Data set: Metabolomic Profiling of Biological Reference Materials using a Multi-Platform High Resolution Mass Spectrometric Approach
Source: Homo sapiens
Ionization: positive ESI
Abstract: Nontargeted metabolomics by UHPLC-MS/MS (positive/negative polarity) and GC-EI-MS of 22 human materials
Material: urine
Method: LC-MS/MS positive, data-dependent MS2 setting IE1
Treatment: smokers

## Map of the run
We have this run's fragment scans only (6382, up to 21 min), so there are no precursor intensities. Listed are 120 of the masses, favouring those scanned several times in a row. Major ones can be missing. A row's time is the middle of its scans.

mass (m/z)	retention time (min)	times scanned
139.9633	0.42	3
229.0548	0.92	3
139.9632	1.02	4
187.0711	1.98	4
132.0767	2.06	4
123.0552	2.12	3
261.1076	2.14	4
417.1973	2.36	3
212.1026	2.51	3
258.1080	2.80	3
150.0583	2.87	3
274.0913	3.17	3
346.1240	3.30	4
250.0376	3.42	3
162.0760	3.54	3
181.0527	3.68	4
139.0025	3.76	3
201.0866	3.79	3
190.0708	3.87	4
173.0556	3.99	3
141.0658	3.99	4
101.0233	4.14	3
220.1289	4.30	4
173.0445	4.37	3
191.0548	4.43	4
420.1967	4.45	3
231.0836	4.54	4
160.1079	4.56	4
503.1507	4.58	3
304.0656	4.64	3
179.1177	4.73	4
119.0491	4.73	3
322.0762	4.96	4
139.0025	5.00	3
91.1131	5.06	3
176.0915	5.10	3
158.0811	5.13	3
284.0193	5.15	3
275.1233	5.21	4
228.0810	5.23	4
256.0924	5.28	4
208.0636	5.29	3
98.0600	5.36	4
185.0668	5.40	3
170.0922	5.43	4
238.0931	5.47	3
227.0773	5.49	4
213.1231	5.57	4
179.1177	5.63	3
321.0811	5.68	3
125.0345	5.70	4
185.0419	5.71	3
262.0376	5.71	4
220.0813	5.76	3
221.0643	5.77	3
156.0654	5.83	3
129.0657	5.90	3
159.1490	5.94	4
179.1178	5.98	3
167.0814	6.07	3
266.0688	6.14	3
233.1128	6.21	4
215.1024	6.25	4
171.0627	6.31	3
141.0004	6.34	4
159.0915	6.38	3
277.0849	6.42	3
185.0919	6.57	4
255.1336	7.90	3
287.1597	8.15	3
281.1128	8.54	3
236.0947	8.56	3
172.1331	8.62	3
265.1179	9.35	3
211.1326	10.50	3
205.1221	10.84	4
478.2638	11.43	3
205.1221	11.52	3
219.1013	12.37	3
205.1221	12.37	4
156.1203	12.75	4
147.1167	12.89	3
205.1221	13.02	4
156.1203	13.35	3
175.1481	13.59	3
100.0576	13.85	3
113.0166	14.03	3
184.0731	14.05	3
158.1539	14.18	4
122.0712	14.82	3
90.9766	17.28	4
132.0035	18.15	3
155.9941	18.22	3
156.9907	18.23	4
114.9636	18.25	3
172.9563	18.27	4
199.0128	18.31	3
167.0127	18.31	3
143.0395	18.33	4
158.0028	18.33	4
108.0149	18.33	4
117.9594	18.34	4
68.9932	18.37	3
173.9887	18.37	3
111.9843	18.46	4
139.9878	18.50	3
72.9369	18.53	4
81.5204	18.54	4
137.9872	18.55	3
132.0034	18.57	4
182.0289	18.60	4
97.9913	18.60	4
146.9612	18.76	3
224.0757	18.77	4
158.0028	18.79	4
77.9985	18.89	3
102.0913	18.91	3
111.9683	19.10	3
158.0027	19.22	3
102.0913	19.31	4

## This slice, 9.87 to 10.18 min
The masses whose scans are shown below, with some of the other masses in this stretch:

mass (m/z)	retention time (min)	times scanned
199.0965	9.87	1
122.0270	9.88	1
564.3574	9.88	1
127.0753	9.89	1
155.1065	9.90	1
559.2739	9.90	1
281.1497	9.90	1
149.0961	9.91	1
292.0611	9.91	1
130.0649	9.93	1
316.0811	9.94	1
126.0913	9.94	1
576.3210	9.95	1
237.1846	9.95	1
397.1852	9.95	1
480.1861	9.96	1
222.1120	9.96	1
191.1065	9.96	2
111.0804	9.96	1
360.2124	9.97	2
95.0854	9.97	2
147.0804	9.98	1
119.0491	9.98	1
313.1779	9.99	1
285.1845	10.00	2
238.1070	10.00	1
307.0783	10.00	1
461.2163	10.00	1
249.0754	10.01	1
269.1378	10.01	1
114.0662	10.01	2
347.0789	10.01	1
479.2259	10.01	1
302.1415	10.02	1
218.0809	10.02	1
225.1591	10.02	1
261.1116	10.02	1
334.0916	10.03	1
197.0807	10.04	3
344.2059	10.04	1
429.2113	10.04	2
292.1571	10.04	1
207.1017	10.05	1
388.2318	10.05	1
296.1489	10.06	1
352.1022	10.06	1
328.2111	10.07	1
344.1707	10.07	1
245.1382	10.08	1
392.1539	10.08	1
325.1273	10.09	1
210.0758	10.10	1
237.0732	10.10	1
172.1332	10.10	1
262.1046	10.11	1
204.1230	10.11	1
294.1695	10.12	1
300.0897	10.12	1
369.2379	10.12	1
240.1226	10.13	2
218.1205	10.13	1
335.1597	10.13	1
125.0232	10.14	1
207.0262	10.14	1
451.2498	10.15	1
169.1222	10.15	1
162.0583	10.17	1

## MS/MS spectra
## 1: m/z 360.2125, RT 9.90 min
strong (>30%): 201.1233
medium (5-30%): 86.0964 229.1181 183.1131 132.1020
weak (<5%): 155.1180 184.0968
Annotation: [M+H]+ of C16H29N3O6; a weak lead is Asp-Ile-Ile, CCC(C)C(NC(=O)C(NC(=O)C(N)CC(=O)O)C(C)CC)C(=O)O or something close to it. (p = 0.51)

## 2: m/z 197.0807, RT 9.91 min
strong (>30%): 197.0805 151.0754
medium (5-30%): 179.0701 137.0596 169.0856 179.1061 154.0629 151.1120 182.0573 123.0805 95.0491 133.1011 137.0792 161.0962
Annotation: The ion is C10H13O4+. (p = 1.00)

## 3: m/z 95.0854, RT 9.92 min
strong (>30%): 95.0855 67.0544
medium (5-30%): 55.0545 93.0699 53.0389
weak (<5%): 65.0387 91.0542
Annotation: The ion is C7H11+. (p = 1.00)

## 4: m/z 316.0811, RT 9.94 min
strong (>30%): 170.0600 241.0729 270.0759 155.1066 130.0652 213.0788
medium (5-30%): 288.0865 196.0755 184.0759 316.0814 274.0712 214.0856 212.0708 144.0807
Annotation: Ion C16H14NO6+, likely [M+H]+ of C16H13NO6; structure open. (p = 0.72)

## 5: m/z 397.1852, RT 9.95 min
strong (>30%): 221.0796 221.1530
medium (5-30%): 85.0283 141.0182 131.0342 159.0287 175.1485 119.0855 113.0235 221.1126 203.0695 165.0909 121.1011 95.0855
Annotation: Mass differences fit C6H8O6 to 221.1530. Ion C20H29O8+, likely [M+H]+ of C20H28O8; structure open. (p = 0.81)

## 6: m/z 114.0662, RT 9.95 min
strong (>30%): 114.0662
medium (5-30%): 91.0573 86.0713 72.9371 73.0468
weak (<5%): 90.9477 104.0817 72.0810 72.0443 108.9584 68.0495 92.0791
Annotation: Mass differences fit CO to 86.0713. Ion formula probably C4H8N3O+. This spectrum alone may not be enough to confirm it.

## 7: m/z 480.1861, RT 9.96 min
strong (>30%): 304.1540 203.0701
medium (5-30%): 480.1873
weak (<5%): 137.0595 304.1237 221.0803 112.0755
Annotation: The ion is best explained as C23H30NO10+.

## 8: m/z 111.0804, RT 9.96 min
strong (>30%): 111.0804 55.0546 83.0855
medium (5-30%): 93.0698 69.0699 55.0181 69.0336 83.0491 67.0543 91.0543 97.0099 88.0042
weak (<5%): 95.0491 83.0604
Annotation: The ion is C7H11O+. (p = 1.00)

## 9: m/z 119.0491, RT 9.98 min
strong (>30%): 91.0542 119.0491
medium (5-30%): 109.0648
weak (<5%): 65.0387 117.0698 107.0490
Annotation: The ion is C8H7O+. (p = 1.00)

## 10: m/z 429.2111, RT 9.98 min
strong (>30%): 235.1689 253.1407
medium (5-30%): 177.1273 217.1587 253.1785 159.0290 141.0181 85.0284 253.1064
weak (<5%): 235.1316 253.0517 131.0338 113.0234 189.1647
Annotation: Ion C21H33O9+, likely [M+H]+ of C21H32O9; structure open. (p = 0.73)

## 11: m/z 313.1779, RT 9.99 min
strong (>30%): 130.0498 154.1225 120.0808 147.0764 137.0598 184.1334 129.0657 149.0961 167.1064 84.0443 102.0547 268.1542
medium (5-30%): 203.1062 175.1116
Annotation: Fragments with one fitting formula: 154.1225 C9H16NO+, 149.0961 C10H13O+, 137.0598 C8H9O2+, 120.0808 C8H10N+, 84.0443 C4H6NO+. Often a marker: 120.0808 (phenylalanine immonium), 84.0443 (glutamate or glutamine fragment); isomers are possible.

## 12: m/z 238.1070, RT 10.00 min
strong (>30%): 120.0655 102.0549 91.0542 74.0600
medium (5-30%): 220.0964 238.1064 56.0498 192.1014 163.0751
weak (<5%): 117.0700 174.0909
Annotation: Level 2: C12H15NO4 | [M+H]+ | c1(CC(=O)NC(C(=O)O)C(C)O)ccccc1

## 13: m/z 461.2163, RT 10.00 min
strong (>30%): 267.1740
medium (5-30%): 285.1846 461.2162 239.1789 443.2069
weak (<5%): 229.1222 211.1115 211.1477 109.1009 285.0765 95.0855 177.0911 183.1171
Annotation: The ion is C25H33O8+. (p = 0.98)

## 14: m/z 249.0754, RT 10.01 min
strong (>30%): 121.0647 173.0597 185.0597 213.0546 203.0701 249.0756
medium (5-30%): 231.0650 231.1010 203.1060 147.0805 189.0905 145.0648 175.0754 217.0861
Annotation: The ion is C13H13O5+. (p = 0.99)

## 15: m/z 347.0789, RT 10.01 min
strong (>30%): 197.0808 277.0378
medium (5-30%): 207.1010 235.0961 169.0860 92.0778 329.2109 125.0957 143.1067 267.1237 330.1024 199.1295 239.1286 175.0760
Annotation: Fragments with one fitting formula: 169.0860 C9H13O3+, 143.1067 C8H15O2+, 125.0957 C8H13O+. Candidate ion formulas, none certain: C17H16ClN2O4+, score 0.48; C14H19O8S+, score 0.42.

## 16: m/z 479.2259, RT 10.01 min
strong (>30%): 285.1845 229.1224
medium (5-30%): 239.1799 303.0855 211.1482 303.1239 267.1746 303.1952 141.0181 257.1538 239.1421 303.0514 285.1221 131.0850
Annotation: Mass differences fit C6H8O6 to 303.1952. Ion formula probably C25H35O9+. This ion alone may not settle the call. (p = 0.54)

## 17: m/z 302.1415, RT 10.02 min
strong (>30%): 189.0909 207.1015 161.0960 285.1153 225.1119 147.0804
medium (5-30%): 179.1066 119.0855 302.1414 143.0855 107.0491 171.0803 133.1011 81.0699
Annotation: The ion is C14H24NO4S+. (p = 0.92)

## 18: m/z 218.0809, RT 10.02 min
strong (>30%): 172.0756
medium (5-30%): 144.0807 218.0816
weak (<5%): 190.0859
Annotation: The ion is C12H12NO3+. (p = 1.00)

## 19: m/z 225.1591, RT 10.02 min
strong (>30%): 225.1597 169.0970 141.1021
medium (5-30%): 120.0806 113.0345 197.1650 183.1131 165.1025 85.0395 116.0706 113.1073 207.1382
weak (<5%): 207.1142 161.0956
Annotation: Mass differences fit CO to 197.1650, C3H6 to 183.1131, C4H8 to 169.0970. Ion formula probably C12H21N2O2+. This spectrum alone may not be enough to confirm it. (p = 0.64)

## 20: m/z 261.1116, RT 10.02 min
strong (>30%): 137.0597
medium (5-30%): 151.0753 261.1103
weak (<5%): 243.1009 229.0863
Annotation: The ion is C15H17O4+. (p = 1.00) Likely class: Stilbenes.

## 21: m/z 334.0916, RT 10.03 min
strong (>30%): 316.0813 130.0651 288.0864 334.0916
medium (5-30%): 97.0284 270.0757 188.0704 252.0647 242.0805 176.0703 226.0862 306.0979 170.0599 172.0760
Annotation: The ion is C16H16NO7+. (p = 0.99)

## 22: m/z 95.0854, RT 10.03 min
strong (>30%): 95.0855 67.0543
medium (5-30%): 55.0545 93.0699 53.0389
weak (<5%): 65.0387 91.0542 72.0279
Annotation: The ion is C7H11+. Possibly formed in the source. (p = 1.00)

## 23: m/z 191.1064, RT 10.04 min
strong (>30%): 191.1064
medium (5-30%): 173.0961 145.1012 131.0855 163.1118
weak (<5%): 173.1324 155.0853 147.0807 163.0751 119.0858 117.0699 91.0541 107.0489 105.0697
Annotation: The ion is C12H15O2+. Possibly formed in the source. (p = 1.00)

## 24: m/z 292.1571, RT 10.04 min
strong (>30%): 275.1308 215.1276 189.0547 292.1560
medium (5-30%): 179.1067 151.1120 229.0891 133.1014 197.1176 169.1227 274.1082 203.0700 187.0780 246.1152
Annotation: Mass differences fit NH3 to 275.1308. Fragments with one fitting formula: 169.1227 C10H17O2+, 133.1014 C10H13+.

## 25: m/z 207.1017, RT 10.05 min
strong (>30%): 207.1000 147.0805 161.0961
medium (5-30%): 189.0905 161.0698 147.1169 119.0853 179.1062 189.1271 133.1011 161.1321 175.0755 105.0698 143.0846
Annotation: Mass differences fit H2O to 189.0905, CO to 179.1062, CH2O2 to 161.0961, C2H4O2 to 147.0805. Fragments with one fitting formula: 147.1169 C11H15+, 133.1011 C10H13+, 119.0853 C9H11+, 105.0698 C8H9+. Candidate ion formulas, none certain: C12H15O3+, score 0.92.

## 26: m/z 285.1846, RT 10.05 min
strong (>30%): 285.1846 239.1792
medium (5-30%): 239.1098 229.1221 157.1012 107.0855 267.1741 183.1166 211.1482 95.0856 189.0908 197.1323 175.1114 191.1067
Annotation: The ion is C19H25O2+. (p = 1.00)

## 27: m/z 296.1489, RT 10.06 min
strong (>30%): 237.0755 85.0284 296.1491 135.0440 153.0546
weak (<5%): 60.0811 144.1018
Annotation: The ion is C15H22NO5+. (p = 0.98)

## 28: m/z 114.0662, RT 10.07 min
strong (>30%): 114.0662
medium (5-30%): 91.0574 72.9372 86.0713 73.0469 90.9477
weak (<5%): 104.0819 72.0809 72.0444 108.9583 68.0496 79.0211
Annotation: Mass differences fit CO to 86.0713. Ion formula probably C4H8N3O+. This spectrum alone may not be enough to confirm it.

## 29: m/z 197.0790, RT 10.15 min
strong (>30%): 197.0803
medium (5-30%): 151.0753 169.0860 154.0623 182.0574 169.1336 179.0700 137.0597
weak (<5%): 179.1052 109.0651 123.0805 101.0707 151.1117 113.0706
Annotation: The ion is C10H13O4+. (p = 0.92)

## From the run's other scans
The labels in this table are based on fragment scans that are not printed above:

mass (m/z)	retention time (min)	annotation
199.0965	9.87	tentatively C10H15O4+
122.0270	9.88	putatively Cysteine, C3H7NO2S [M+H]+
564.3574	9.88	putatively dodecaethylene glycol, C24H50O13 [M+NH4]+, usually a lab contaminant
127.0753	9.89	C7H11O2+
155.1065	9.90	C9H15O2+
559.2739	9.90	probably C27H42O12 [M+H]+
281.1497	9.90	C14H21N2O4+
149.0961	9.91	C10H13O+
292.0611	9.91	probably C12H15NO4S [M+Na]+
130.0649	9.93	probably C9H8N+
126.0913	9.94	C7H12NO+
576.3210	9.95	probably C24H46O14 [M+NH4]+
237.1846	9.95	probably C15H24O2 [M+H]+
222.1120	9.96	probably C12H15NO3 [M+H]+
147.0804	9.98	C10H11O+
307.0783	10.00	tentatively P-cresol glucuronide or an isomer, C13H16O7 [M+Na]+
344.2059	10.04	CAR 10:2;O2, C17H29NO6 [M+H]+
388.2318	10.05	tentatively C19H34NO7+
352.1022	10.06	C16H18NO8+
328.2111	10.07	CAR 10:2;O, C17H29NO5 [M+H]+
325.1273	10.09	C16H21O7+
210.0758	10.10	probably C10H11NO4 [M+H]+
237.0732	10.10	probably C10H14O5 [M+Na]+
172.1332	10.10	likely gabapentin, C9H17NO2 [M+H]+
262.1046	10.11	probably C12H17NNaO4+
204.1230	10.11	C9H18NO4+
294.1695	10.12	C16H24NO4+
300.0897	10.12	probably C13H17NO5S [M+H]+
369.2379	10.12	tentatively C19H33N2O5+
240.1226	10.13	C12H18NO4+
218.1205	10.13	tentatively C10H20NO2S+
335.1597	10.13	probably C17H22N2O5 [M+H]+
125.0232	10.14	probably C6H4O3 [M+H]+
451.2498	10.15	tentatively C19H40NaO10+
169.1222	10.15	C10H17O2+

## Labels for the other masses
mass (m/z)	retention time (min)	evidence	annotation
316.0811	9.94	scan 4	probably C16H13NO6 [M+H]+
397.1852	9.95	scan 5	probably C20H28O8 [M+H]+
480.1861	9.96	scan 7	C23H30NO10+
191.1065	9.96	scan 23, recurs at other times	C12H15O2+ (perhaps background, or a peak's tail)
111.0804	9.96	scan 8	C7H11O+
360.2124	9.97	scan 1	tentatively Asp-Ile-Ile or an isomer, C16H29N3O6 [M+H]+
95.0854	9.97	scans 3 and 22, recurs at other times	C7H11+ (perhaps background, or a peak's tail)
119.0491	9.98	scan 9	C8H7O+
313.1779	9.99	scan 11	unknown
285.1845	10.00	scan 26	C19H25O2+
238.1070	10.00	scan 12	putatively CC(O)C(NC(=O)Cc1ccccc1)C(=O)O, C12H15NO4 [M+H]+
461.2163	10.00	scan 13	C25H33O8+
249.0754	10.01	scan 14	C13H13O5+
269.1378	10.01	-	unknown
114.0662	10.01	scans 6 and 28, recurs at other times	tentatively C4H8N3O+ (perhaps background, or a peak's tail)
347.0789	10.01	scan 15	unknown
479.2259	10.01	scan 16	tentatively C25H35O9+
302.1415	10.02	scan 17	C14H24NO4S+
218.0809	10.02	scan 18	C12H12NO3+
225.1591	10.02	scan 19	tentatively C12H21N2O2+
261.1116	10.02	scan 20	C15H17O4+
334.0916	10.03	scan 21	C16H16NO7+
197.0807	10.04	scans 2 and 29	C10H13O4+
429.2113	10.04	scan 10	probably C21H32O9 [M+H]+
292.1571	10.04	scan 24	unknown
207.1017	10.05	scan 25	unknown
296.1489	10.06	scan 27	C15H22NO5+
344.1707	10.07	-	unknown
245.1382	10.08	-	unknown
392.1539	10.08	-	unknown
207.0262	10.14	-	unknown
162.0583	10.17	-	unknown